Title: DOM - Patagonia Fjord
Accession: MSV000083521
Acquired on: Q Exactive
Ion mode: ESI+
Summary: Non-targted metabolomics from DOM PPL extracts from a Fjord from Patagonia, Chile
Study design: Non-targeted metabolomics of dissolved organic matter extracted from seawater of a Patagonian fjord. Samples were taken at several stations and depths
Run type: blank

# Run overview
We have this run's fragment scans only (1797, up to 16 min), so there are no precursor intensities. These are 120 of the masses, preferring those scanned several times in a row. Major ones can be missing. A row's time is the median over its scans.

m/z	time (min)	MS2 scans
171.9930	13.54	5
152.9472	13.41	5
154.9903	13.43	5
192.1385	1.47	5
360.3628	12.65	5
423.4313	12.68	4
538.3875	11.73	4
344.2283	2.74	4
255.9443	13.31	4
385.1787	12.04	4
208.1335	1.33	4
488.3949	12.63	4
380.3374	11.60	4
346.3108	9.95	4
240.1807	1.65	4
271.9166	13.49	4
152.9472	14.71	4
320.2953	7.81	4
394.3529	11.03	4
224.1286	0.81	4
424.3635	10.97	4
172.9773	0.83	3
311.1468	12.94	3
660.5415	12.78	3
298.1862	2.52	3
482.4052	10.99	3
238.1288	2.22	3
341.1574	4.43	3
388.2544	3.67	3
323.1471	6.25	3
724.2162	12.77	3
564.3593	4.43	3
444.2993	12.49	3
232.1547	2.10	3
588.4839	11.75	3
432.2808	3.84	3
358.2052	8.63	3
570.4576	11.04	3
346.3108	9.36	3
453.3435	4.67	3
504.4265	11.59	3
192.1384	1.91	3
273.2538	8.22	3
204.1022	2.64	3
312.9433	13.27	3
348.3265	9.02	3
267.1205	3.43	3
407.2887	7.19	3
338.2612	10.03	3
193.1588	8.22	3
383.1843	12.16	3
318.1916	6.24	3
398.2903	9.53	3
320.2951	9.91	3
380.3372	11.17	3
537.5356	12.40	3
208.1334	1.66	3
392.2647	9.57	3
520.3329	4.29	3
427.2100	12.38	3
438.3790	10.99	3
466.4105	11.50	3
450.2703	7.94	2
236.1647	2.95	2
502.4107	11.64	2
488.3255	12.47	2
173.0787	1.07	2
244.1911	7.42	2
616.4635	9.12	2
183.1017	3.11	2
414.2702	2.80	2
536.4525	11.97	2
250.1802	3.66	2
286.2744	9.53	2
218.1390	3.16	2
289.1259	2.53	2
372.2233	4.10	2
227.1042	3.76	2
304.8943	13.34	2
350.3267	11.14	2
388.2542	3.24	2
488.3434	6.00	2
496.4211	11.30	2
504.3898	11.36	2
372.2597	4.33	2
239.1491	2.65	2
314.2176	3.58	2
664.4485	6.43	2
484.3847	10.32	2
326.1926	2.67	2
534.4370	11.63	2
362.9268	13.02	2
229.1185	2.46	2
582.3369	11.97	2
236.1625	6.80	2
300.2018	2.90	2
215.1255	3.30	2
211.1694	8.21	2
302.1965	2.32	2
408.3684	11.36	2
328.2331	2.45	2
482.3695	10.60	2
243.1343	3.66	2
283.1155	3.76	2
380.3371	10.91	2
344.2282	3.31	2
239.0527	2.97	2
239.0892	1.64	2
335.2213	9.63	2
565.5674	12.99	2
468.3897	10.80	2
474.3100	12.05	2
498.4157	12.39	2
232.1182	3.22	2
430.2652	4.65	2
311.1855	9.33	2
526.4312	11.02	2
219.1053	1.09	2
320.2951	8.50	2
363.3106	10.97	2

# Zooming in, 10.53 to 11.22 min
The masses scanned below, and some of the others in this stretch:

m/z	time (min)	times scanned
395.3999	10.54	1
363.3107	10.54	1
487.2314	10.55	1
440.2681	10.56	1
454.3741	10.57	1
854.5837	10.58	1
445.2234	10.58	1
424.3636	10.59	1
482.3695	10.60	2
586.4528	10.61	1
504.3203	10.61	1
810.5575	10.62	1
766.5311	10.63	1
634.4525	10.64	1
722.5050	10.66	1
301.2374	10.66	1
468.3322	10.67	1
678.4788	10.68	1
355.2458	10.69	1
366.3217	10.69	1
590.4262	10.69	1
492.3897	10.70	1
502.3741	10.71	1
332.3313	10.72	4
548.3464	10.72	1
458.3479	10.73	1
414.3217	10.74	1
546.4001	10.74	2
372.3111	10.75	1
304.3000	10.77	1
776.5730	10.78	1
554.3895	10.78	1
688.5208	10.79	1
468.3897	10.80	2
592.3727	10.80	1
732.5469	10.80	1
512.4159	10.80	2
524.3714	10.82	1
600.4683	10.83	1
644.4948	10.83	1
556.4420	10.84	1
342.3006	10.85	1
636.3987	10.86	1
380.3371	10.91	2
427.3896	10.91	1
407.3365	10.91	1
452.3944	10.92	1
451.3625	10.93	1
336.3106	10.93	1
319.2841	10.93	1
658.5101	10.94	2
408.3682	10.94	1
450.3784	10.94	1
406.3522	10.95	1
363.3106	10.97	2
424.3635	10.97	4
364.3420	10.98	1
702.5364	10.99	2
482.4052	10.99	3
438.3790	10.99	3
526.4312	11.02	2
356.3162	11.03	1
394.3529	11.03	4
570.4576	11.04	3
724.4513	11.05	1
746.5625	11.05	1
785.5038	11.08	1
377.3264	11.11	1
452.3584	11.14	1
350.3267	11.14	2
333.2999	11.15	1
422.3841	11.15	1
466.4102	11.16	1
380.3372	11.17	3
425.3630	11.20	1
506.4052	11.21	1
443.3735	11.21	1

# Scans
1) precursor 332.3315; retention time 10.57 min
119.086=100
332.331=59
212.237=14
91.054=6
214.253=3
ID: Composition C23H42N+; not identified further. Estimated probability 1.00. Likely class: Benzene and substituted derivatives.
Fragment ions: 332.331 C23H42N+ (precursor); 212.237 C14H30N+; 119.086 C9H11+; 91.054 C7H7+

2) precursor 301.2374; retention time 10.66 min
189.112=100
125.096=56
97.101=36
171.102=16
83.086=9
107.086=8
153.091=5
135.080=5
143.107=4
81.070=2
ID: Ion C17H33O4+, likely [M+H]+ of C17H32O4; structure open. Estimated probability 0.99. Likely class: Fatty Acyls.
Fragment ions: 189.112 C9H17O4+; 171.102 C9H15O3+; 153.091 C9H13O2+; 143.107 C8H15O2+; 135.080 C9H11O+; 125.096 C8H13O+; 107.086 C8H11+; 97.101 C7H13+; 83.086 C6H11+
Structure candidates for C17H32O4 [M+H]+, most likely first: Dibutyl nonanedioate, CCCCOC(=O)CCCCCCCC(=O)OCCCC (0.09); bis(2-methylpropyl) nonanedioate, CC(C)COC(=O)CCCCCCCC(=O)OCC(C)C (0.04); not listed (0.87)

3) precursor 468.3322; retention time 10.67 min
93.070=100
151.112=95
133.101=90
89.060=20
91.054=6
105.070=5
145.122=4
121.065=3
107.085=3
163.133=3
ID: Tentative composition C26H46NO6+. Estimated probability 0.51.
Fragment ions: 151.112 C10H15O+; 133.101 C10H13+; 105.070 C8H9+; 93.070 C7H9+; 91.054 C7H7+

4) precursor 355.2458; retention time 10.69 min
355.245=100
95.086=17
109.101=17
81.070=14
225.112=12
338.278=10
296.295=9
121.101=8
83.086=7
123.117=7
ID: Fragments with one fitting formula: 123.117 C9H15+, 121.101 C9H13+, 109.101 C8H13+, 95.086 C7H11+, 83.086 C6H11+, 81.070 C6H9+. No confident formula. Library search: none.

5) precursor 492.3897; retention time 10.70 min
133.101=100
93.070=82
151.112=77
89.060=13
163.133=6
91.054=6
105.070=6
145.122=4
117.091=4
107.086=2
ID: Ion C26H54NO7+, likely [M+NH4]+ of C26H50O7; structure open. Estimated probability 0.72.
Fragment ions: 163.133 C8H19O3+; 151.112 C10H15O+; 145.122 C8H17O2+; 133.101 C10H13+; 105.070 C8H9+; 93.070 C7H9+; 91.054 C7H7+

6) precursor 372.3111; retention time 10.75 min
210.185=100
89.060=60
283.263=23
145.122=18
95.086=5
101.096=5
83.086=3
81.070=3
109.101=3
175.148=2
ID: Composition C21H42NO4+; not identified further. Estimated probability 0.94.
Fragment ions: 283.263 C18H35O2+ (loss of C3H7NO2); 210.185 C13H24NO+; 145.122 C8H17O2+; 101.096 C6H13O+; 95.086 C7H11+

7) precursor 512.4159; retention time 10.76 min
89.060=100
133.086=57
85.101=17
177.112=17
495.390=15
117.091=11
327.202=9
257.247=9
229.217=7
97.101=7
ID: Composition C26H58NO8+; not identified further. Estimated probability 0.99. Likely class: Organooxygen compounds.
Fragment ions: 495.390 C26H55O8+ (loss of NH3); 327.202 C14H31O8+; 257.247 C16H33O2+; 229.217 C14H29O2+; 177.112 C8H17O4+; 133.086 C6H13O3+; 117.091 C6H13O2+; 97.101 C7H13+; 89.060 C4H9O2+; 85.101 C6H13+

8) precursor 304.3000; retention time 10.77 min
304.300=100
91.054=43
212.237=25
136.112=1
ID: Ion C21H38N+, likely [M]+ of C21H38N; structure open. Estimated probability 0.87. Likely class: Benzene and substituted derivatives.
Fragment ions: 304.300 C21H38N+ (precursor); 212.237 C14H30N+ (loss of C7H8); 91.054 C7H7+

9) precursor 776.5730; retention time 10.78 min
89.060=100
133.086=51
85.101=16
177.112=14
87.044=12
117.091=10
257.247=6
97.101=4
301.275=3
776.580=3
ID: Ion C38H82NO14+, likely [M+NH4]+ of C38H78O14; structure open. Estimated probability 0.91. Likely class: Organooxygen compounds.
Fragment ions: 776.580 C38H82NO14+ (precursor); 257.247 C16H33O2+; 177.112 C8H17O4+; 133.086 C6H13O3+; 117.091 C6H13O2+; 97.101 C7H13+; 89.060 C4H9O2+; 87.044 C4H7O2+; 85.101 C6H13+

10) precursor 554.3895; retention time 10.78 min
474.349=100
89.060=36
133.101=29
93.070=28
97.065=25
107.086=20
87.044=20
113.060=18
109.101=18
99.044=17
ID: Fragments with one fitting formula: 133.101 C10H13+, 113.060 C6H9O2+, 109.101 C8H13+, 107.086 C8H11+, 99.044 C5H7O2+, 97.065 C6H9O+, 93.070 C7H9+, 89.060 C4H9O2+, 87.044 C4H7O2+. No confident formula. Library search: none.

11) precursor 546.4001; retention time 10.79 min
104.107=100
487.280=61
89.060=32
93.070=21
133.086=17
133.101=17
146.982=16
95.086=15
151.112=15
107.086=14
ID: Tentative composition C29H56NO8+. A better scan would help confirm this. Estimated probability 0.90.
Fragment ions: 151.112 C10H15O+; 133.101 C10H13+; 107.086 C8H11+; 95.086 C7H11+; 93.070 C7H9+

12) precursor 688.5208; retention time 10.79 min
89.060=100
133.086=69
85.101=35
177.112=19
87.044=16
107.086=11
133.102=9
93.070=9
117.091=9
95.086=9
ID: Ion C34H74NO12+, likely [M+NH4]+ of C34H70O12; structure open. Estimated probability 0.93. Likely class: Organooxygen compounds.
Fragment ions: 177.112 C8H17O4+; 133.102 C10H13+; 133.086 C6H13O3+; 117.091 C6H13O2+; 107.086 C8H11+; 95.086 C7H11+; 93.070 C7H9+; 89.060 C4H9O2+; 87.044 C4H7O2+; 85.101 C6H13+
Structure candidates for C34H70O12 [M+NH4]+, most likely first: CCCCCCCCCCCCOCCOCCOCCOCCOCCOCCOCCOCCOCCOCCOCCO (0.50); not listed (0.50)

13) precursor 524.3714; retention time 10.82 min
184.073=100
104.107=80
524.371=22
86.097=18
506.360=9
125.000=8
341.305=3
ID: Lipid: LPC 18:0 (C26H54NO7P, [M+H]+).
Fragment ions: 524.371 C26H55NO7P+ (precursor); 506.360 C26H53NO6P+ (loss of H2O); 184.073 C5H15NO4P+; 125.000 C2H6O4P+; 104.107 C5H14NO+; 86.097 C5H12N+

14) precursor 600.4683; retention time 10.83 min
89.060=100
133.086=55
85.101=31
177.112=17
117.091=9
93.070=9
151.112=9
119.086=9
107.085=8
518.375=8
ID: Polidocanol, CCCCCCCCCCCCOCCOCCOCCOCCOCCOCCOCCOCCOCCO or a close isomer (C30H62O10, [M+NH4]+). Estimated probability 0.90.
Fragment ions: 177.112 C8H17O4+; 151.112 C10H15O+; 133.086 C6H13O3+; 119.086 C9H11+; 117.091 C6H13O2+; 107.085 C8H11+; 93.070 C7H9+; 89.060 C4H9O2+; 85.101 C6H13+
Structure candidates for C30H62O10 [M+NH4]+, most likely first: Polidocanol, CCCCCCCCCCCCOCCOCCOCCOCCOCCOCCOCCOCCOCCO (0.27); not listed (0.73)

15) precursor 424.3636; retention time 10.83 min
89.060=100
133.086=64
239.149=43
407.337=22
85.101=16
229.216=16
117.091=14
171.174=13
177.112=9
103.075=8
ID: [M+NH4]+ of C22H46O6; probably Laureth-5, CCCCCCCCCCCCOCCOCCOCCOCCOCCO or a near isomer. Estimated probability 0.79. Likely class: Organooxygen compounds.
Fragment ions: 407.337 C22H47O6+ (loss of NH3); 239.149 C10H23O6+; 229.216 C14H29O2+; 171.174 C11H23O+; 117.091 C6H13O2+; 103.075 C5H11O2+; 85.101 C6H13+

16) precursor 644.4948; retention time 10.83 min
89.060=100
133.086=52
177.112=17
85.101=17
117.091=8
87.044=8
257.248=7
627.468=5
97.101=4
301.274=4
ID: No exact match. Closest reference: Polidocanol, CCCCCCCCCCCCOCCOCCOCCOCCOCCOCCOCCOCCOCCO ([M+NH4]+ 600.4681), shifted by +44.0262 (+C2H4O). Formula C32H66O11, [M+NH4]+. The formula is firmer than the structure.
Fragment ions: 627.468 C32H67O11+ (loss of NH3); 301.274 C18H37O3+; 257.248 C16H33O2+; 177.112 C8H17O4+; 133.086 C6H13O3+; 117.091 C6H13O2+; 97.101 C7H13+; 89.060 C4H9O2+; 87.044 C4H7O2+; 85.101 C6H13+

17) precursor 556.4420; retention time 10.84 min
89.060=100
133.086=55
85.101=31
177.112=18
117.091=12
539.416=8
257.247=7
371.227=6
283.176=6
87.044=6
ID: Composition C28H62NO9+; not identified further. Estimated probability 1.00. Likely class: Organooxygen compounds.
Fragment ions: 539.416 C28H59O9+ (loss of NH3); 371.227 C16H35O9+; 283.176 C12H27O7+; 257.247 C16H33O2+; 177.112 C8H17O4+; 133.086 C6H13O3+; 117.091 C6H13O2+; 89.060 C4H9O2+; 87.044 C4H7O2+; 85.101 C6H13+

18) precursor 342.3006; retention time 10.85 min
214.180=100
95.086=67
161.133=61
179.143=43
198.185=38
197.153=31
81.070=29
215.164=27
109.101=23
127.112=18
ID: Composition C20H40NO3+; not identified further. Estimated probability 0.91.
Fragment ions: 215.164 C12H23O3+; 214.180 C12H24NO2+; 198.185 C12H24NO+; 197.153 C12H21O2+; 179.143 C12H19O+; 161.133 C12H17+; 127.112 C8H15O+; 109.101 C8H13+; 95.086 C7H11+; 81.070 C6H9+

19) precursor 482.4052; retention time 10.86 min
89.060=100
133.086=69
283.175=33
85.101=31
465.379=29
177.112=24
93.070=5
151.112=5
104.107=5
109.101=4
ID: Ion C25H56NO7+, likely [M+NH4]+ of C25H52O7; structure open. Estimated probability 0.97. Likely class: Organooxygen compounds.
Fragment ions: 465.379 C25H53O7+ (loss of NH3); 283.175 C12H27O7+; 151.112 C10H15O+; 109.101 C8H13+; 93.070 C7H9+; 85.101 C6H13+

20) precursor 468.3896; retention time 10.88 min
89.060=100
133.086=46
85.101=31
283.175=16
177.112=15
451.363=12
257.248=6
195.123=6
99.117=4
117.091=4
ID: Ion C24H54NO7+, likely [M+NH4]+ of C24H50O7; structure open. Estimated probability 0.81. Likely class: Organooxygen compounds.
Fragment ions: 451.363 C24H51O7+ (loss of NH3); 283.175 C12H27O7+; 257.248 C16H33O2+; 195.123 C8H19O5+; 99.117 C7H15+; 85.101 C6H13+
Structure candidates for C24H50O7 [M+NH4]+, most likely first: Hexaethylene glycol monododecyl ether, CCCCCCCCCCCCOCCOCCOCCOCCOCCOCCO (0.38); CCCCCCCCCCC(C)OCCOCCOCCOCCOCCOCCO (in silico) (0.05); not listed (0.57)

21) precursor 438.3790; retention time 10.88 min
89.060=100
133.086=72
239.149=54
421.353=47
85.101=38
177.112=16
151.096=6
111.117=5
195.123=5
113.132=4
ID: Ion C23H52NO6+, likely [M+NH4]+ of C23H48O6; structure open. Estimated probability 0.99. Likely class: Organooxygen compounds.
Fragment ions: 421.353 C23H49O6+ (loss of NH3); 239.149 C10H23O6+; 195.123 C8H19O5+; 151.096 C6H15O4+; 113.132 C8H17+; 111.117 C8H15+; 85.101 C6H13+

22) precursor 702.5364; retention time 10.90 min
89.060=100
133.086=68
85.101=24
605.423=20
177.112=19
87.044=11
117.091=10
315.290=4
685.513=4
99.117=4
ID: [M+NH4]+ of C35H72O12; a weak lead is CCCCCCCCCCCCCOCCOCCOCCOCCOCCOCCOCCOCCOCCOCCOCCO or something close to it. Estimated probability 0.51. Likely class: Organooxygen compounds.
Fragment ions: 315.290 C19H39O3+; 177.112 C8H17O4+; 133.086 C6H13O3+; 117.091 C6H13O2+; 89.060 C4H9O2+; 87.044 C4H7O2+; 85.101 C6H13+
Structure candidates for C35H72O12 [M+NH4]+, most likely first: CCCCCCCCCCCCCOCCOCCOCCOCCOCCOCCOCCOCCOCCOCCOCCO (0.32); CC(C)CCCCCCCCCCOCCOCCOCCOCCOCCOCCOCCOCCOCCOCCOCCO (0.04); not listed (0.64)

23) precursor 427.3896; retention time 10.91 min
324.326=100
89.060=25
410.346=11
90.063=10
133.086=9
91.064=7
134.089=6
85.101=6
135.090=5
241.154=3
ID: Fragments with one fitting formula: 133.086 C6H13O3+, 89.060 C4H9O2+, 85.101 C6H13+. Candidate ion formulas, none certain: C25H51N2O3+, score 0.39. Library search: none.

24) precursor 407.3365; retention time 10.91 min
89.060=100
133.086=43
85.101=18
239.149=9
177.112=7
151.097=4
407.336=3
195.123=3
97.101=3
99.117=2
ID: Comes out with scan 15, and the two masses fit one molecule, C22H46O6, as [M+NH4]+ there and [M+H]+ here. Neutral formula C22H46O6 ([M+H]+); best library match Laureth-5, SMILES C(O)COCCOCCOCCOCCOCCCCCCCCCCCC. Chain isomers are possible. Class: Organic oxygen compounds / Organooxygen compounds.
Fragment ions: 407.336 C22H47O6+ (precursor); 239.149 C10H23O6+; 195.123 C8H19O5+; 151.097 C6H15O4+; 99.117 C7H15+; 97.101 C7H13+; 85.101 C6H13+

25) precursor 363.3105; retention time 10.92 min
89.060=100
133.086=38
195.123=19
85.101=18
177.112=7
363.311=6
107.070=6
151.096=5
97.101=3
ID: Composition C20H43O5+; not identified further. Estimated probability 1.00. Likely class: Organooxygen compounds.
Fragment ions: 363.311 C20H43O5+ (precursor); 195.123 C8H19O5+; 151.096 C6H15O4+; 107.070 C4H11O3+; 85.101 C6H13+

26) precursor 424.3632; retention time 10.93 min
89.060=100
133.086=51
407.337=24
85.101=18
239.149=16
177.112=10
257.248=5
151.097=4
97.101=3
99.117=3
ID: [M+NH4]+ of C22H46O6; probably Laureth-5, CCCCCCCCCCCCOCCOCCOCCOCCOCCO or a near isomer. Estimated probability 0.82. Likely class: Organooxygen compounds.
Fragment ions: 407.337 C22H47O6+ (loss of NH3); 239.149 C10H23O6+; 85.101 C6H13+

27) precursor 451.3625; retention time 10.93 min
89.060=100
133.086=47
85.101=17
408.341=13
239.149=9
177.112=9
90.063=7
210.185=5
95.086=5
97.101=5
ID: [M+H]+ of C24H50O7; a weak lead is Hexaethylene glycol monododecyl ether, CCCCCCCCCCCCOCCOCCOCCOCCOCCOCCO or something close to it. Estimated probability 0.55. Likely class: Organooxygen compounds.
Fragment ions: 239.149 C10H23O6+; 97.101 C7H13+; 95.086 C7H11+; 85.101 C6H13+

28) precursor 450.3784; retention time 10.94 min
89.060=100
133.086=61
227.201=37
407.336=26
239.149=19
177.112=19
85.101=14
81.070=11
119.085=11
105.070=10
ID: Composition C24H52NO6+; not identified further. Estimated probability 0.98. Likely class: Organooxygen compounds.
Fragment ions: 407.336 C22H47O6+ (loss of C2H5N); 239.149 C10H23O6+; 227.201 C14H27O2+; 119.085 C9H11+; 105.070 C8H9+; 85.101 C6H13+; 81.070 C6H9+

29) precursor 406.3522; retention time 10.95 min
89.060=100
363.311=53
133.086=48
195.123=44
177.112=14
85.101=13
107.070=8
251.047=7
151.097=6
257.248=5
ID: Composition C22H48NO5+; not identified further. Estimated probability 0.99. Likely class: Organooxygen compounds.
Fragment ions: 363.311 C20H43O5+ (loss of C2H5N); 257.248 C16H33O2+; 195.123 C8H19O5+; 151.097 C6H15O4+; 107.070 C4H11O3+; 85.101 C6H13+

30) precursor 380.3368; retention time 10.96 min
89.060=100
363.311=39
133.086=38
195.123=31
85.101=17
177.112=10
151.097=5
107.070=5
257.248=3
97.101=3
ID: [M+NH4]+ of C20H42O5; probably 3,6,9,12-Tetraoxatetracosan-1-ol, CCCCCCCCCCCCOCCOCCOCCOCCO or a near isomer. Estimated probability 0.83. Likely class: Organooxygen compounds.
Fragment ions: 363.311 C20H43O5+ (loss of NH3); 195.123 C8H19O5+; 151.097 C6H15O4+; 107.070 C4H11O3+; 85.101 C6H13+

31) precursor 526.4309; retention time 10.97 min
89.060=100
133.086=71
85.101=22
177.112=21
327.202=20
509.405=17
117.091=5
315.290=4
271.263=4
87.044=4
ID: Ion C27H60NO8+, likely [M+NH4]+ of C27H56O8; structure open. Estimated probability 0.95. Likely class: Organooxygen compounds.
Fragment ions: 509.405 C27H57O8+ (loss of NH3); 327.202 C14H31O8+; 271.263 C17H35O2+; 117.091 C6H13O2+; 87.044 C4H7O2+; 85.101 C6H13+
Structure candidates for C27H56O8 [M+NH4]+, most likely first: CCCCCCCCCCCCCOCCOCCOCCOCCOCCOCCOCCO (0.19); CCCCCCCCCCCC(C)OCCOCCOCCOCCOCCOCCOCCO (in silico) (0.10); not listed (0.71)

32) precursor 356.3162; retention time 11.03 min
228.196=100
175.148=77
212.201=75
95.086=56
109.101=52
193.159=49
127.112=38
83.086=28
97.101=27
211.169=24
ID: Composition C21H42NO3+; not identified further. Estimated probability 0.94.
Fragment ions: 228.196 C13H26NO2+; 212.201 C13H26NO+; 211.169 C13H23O2+; 193.159 C13H21O+; 175.148 C13H19+; 127.112 C8H15O+; 109.101 C8H13+; 97.101 C7H13+; 95.086 C7H11+; 83.086 C6H11+

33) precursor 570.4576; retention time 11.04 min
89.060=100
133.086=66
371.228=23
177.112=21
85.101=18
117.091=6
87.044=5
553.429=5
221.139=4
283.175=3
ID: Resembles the [M+NH4]+ spectrum of Polidocanol (CCCCCCCCCCCCOCCOCCOCCOCCOCCOCCOCCOCCOCCO, m/z 600.4681); the precursor differs by -CH2O. Formula C29H60O9, [M+NH4]+. The link is tentative.
Fragment ions: 553.429 C29H61O9+ (loss of NH3); 371.228 C16H35O9+; 283.175 C12H27O7+; 221.139 C10H21O5+; 177.112 C8H17O4+; 133.086 C6H13O3+; 117.091 C6H13O2+; 89.060 C4H9O2+; 87.044 C4H7O2+; 85.101 C6H13+

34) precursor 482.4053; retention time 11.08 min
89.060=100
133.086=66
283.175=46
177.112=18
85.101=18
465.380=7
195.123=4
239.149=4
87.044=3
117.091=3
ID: Ion C25H56NO7+, likely [M+NH4]+ of C25H52O7; structure open. Estimated probability 0.87. Likely class: Organooxygen compounds.
Fragment ions: 465.380 C25H53O7+ (loss of NH3); 283.175 C12H27O7+; 85.101 C6H13+
Structure candidates for C25H52O7 [M+NH4]+, most likely first: CCCCCCCCCCCCCOCCOCCOCCOCCOCCOCCO (0.27); CCCCCCCCCCCC(C)OCCOCCOCCOCCOCCOCCO (in silico) (0.08); not listed (0.65)

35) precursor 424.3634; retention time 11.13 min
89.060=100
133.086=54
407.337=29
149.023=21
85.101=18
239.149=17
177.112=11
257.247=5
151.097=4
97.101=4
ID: [M+NH4]+ of C22H46O6; probably Laureth-5, CCCCCCCCCCCCOCCOCCOCCOCCOCCO or a near isomer. Estimated probability 0.81. Likely class: Organooxygen compounds.
Fragment ions: 407.337 C22H47O6+ (loss of NH3); 239.149 C10H23O6+; 151.097 C6H15O4+; 97.101 C7H13+; 85.101 C6H13+

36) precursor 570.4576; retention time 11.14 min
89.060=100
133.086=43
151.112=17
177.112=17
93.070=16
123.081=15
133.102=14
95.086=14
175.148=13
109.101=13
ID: Ion C29H64NO9+, likely [M+NH4]+ of C29H60O9; structure open. Estimated probability 0.86. Likely class: Organooxygen compounds. A better scan would help confirm this.
Fragment ions: 177.112 C8H17O4+; 175.148 C13H19+; 151.112 C10H15O+; 133.102 C10H13+; 133.086 C6H13O3+; 123.081 C8H11O+; 109.101 C8H13+; 95.086 C7H11+; 93.070 C7H9+; 89.060 C4H9O2+
Structure candidates for C29H60O9 [M+NH4]+, most likely first: CCCCCCCCCCCCCOCCOCCOCCOCCOCCOCCOCCOCCO (0.19); CCCCCCCCCCCCOCCOCCOCCOCCOCCOCCOCCOCCOC (0.03); CC(C)CCCCCCCCCCOCCOCCOCCOCCOCCOCCOCCOCCO (0.03); not listed (0.75)

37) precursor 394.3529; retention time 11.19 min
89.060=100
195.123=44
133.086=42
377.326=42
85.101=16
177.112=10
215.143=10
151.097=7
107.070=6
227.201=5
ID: Ion C21H48NO5+, likely [M+NH4]+ of C21H44O5; structure open. Estimated probability 0.94. Likely class: Organooxygen compounds.
Fragment ions: 377.326 C21H45O5+ (loss of NH3); 195.123 C8H19O5+; 151.097 C6H15O4+; 107.070 C4H11O3+; 85.101 C6H13+
Structure candidates for C21H44O5 [M+NH4]+, most likely first: 2-[2-[2-(2-tridecoxyethoxy)ethoxy]ethoxy]ethanol, CCCCCCCCCCCCCOCCOCCOCCOCCO (0.13); 2-[2-[2-(2-tridecan-7-yloxyethoxy)ethoxy]ethoxy]ethanol, CCCCCCC(CCCCCC)OCCOCCOCCOCCO (0.06); CCCCCCCCCCCC(C)OCCOCCOCCOCCO (in silico) (0.04); not listed (0.77)

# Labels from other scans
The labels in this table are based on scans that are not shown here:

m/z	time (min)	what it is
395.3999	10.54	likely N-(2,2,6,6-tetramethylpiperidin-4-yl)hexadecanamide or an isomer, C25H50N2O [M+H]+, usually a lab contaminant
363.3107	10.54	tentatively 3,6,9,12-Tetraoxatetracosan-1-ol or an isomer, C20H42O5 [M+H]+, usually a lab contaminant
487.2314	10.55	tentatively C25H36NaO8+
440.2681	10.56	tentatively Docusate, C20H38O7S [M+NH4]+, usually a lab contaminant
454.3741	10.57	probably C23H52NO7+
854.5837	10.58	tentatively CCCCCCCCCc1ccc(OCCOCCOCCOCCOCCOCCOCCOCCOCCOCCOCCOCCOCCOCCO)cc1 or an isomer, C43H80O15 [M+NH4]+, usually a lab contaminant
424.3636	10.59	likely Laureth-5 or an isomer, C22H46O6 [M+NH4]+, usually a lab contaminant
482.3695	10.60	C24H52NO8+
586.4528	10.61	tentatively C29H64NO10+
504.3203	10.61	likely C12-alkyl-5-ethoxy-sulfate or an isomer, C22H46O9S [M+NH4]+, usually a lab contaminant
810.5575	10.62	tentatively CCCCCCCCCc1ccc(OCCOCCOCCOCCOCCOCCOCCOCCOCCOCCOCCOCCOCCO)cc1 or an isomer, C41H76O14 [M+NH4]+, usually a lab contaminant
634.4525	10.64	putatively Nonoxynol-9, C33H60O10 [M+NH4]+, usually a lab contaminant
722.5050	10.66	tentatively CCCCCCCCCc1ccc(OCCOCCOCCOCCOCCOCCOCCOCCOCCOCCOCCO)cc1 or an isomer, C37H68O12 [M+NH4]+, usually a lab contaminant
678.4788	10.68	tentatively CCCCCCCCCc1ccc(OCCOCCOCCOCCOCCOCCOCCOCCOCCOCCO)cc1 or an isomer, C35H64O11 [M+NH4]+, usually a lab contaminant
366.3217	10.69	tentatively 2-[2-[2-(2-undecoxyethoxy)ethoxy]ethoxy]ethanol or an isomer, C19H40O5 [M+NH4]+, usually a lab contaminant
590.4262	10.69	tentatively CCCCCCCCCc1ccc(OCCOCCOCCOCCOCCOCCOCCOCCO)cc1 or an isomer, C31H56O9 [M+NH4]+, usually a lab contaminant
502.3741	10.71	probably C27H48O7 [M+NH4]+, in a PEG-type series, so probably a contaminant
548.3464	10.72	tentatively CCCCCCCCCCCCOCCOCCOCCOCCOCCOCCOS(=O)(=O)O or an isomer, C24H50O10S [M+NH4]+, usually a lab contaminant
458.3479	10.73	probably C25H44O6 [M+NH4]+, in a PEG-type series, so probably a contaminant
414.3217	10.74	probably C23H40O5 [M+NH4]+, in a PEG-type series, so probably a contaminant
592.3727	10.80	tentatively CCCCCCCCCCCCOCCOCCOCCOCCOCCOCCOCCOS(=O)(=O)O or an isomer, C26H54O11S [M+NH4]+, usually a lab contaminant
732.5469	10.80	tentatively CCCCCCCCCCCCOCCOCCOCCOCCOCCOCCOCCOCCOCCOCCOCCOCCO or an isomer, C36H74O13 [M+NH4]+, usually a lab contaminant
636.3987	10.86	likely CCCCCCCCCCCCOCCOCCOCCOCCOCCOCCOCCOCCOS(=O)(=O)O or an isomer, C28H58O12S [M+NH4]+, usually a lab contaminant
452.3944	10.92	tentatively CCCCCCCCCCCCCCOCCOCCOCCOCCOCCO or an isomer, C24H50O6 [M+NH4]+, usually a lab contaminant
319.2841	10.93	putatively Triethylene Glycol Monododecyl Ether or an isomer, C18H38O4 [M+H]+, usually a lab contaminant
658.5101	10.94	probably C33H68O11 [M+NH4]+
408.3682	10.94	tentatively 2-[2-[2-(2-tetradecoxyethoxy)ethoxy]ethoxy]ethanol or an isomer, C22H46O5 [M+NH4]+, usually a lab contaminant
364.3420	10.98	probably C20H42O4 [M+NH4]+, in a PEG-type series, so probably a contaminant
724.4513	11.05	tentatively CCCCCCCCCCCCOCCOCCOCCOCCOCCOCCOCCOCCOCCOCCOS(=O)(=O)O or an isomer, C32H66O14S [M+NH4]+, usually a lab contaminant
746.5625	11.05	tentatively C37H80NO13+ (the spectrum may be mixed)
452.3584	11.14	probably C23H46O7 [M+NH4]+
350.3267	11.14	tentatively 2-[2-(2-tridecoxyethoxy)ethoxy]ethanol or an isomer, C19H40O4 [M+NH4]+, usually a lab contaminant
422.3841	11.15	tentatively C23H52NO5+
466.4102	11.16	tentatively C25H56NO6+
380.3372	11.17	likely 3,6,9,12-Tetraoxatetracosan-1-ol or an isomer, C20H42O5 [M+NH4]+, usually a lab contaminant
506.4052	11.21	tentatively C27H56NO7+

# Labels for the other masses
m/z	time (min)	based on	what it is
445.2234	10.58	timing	probably [M+Na]+ of the molecule that gives 440.2681 (tentatively Docusate), usually a lab contaminant
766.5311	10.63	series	probably a PEG-type polymer or detergent, one of a series with steps of C2H4O
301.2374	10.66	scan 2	probably C17H32O4 [M+H]+
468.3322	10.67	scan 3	tentatively C26H46NO6+
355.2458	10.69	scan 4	not assigned
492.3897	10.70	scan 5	probably C26H50O7 [M+NH4]+
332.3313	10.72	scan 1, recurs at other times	C23H42N+ (perhaps background, or a peak's tail)
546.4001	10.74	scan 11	tentatively C29H56NO8+, in a PEG-type series, so probably a contaminant
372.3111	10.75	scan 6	C21H42NO4+
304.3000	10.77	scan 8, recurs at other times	probably C21H38N [M]+ (perhaps background, or a peak's tail)
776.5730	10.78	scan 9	probably C38H78O14 [M+NH4]+, in a PEG-type series, so probably a contaminant
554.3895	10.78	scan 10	not assigned
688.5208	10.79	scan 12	probably C34H70O12 [M+NH4]+, in a PEG-type series, so probably a contaminant
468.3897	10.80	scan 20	probably C24H50O7 [M+NH4]+, in a PEG-type series, so probably a contaminant
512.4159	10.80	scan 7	C26H58NO8+, in a PEG-type series, so probably a contaminant
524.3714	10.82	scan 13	LPC 18:0, C26H54NO7P [M+H]+
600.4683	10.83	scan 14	Polidocanol or an isomer, C30H62O10 [M+NH4]+, usually a lab contaminant
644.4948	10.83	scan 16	probably C32H66O11 [M+NH4]+, in a PEG-type series, so probably a contaminant
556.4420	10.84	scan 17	C28H62NO9+, in a PEG-type series, so probably a contaminant
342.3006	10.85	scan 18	C20H40NO3+
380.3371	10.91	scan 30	likely 3,6,9,12-Tetraoxatetracosan-1-ol or an isomer, C20H42O5 [M+NH4]+, usually a lab contaminant
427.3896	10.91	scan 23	not assigned
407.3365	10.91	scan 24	putatively Laureth-5 or an isomer, C22H46O6 [M+H]+, usually a lab contaminant
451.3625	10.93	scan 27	tentatively Hexaethylene glycol monododecyl ether or an isomer, C24H50O7 [M+H]+, usually a lab contaminant
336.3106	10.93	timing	probably [M+NH4]+ of the molecule that gives 319.2841 (putatively Triethylene Glycol Monododecyl Ether or an isomer), usually a lab contaminant
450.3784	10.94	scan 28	C24H52NO6+
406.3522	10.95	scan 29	C22H48NO5+
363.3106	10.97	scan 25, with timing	probably [M+H]+ of the molecule that gives 380.3371 (likely 3,6,9,12-Tetraoxatetracosan-1-ol or an isomer), usually a lab contaminant
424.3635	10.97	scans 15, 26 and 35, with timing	probably [M+NH4]+ of the molecule that gives 407.3365 (putatively Laureth-5 or an isomer), usually a lab contaminant
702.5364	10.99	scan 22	tentatively CCCCCCCCCCCCCOCCOCCOCCOCCOCCOCCOCCOCCOCCOCCOCCO or an isomer, C35H72O12 [M+NH4]+, usually a lab contaminant
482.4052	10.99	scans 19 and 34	probably C25H52O7 [M+NH4]+, in a PEG-type series, so probably a contaminant
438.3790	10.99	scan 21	probably C23H48O6 [M+NH4]+, in a PEG-type series, so probably a contaminant
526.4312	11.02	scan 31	probably C27H56O8 [M+NH4]+, in a PEG-type series, so probably a contaminant
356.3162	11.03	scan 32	C21H42NO3+
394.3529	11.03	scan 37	probably C21H44O5 [M+NH4]+, in a PEG-type series, so probably a contaminant
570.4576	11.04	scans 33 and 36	probably C29H60O9 [M+NH4]+, in a PEG-type series, so probably a contaminant
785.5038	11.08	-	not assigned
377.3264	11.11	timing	probably [M+H]+ of the molecule that gives 394.3529 (C21H44O5), in a PEG-type series, so probably a contaminant
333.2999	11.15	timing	probably [M+H]+ of the molecule that gives 350.3267 (tentatively 2-[2-(2-tridecoxyethoxy)ethoxy]ethanol or an isomer), usually a lab contaminant
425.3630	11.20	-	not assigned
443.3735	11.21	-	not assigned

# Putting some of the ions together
- At 10.56 min, 2 masses probably come from one molecule, tentatively Docusate (C20H38O7S), usually a lab contaminant: 440.2681 [M+NH4]+ and 445.2234 [M+Na]+.
- At 10.91 min, 2 masses probably come from one molecule, likely 3,6,9,12-Tetraoxatetracosan-1-ol or an isomer (C20H42O5), usually a lab contaminant: 380.3371 [M+NH4]+ and 363.3106 [M+H]+.
- At 10.91 min, 2 masses probably come from one molecule, putatively Laureth-5 or an isomer (C22H46O6), usually a lab contaminant: 407.3365 [M+H]+ and 424.3635 [M+NH4]+.
- At 10.93 min, 2 masses probably come from one molecule, putatively Triethylene Glycol Monododecyl Ether or an isomer (C18H38O4), usually a lab contaminant: 319.2841 [M+H]+ and 336.3106 [M+NH4]+.
- At 11.03 min, 2 masses probably come from one molecule, C21H44O5, in a PEG-type series, so probably a contaminant: 394.3529 [M+NH4]+ and 377.3264 [M+H]+.
- At 11.14 min, 2 masses probably come from one molecule, tentatively 2-[2-(2-tridecoxyethoxy)ethoxy]ethanol or an isomer (C19H40O4), usually a lab contaminant: 350.3267 [M+NH4]+ and 333.2999 [M+H]+.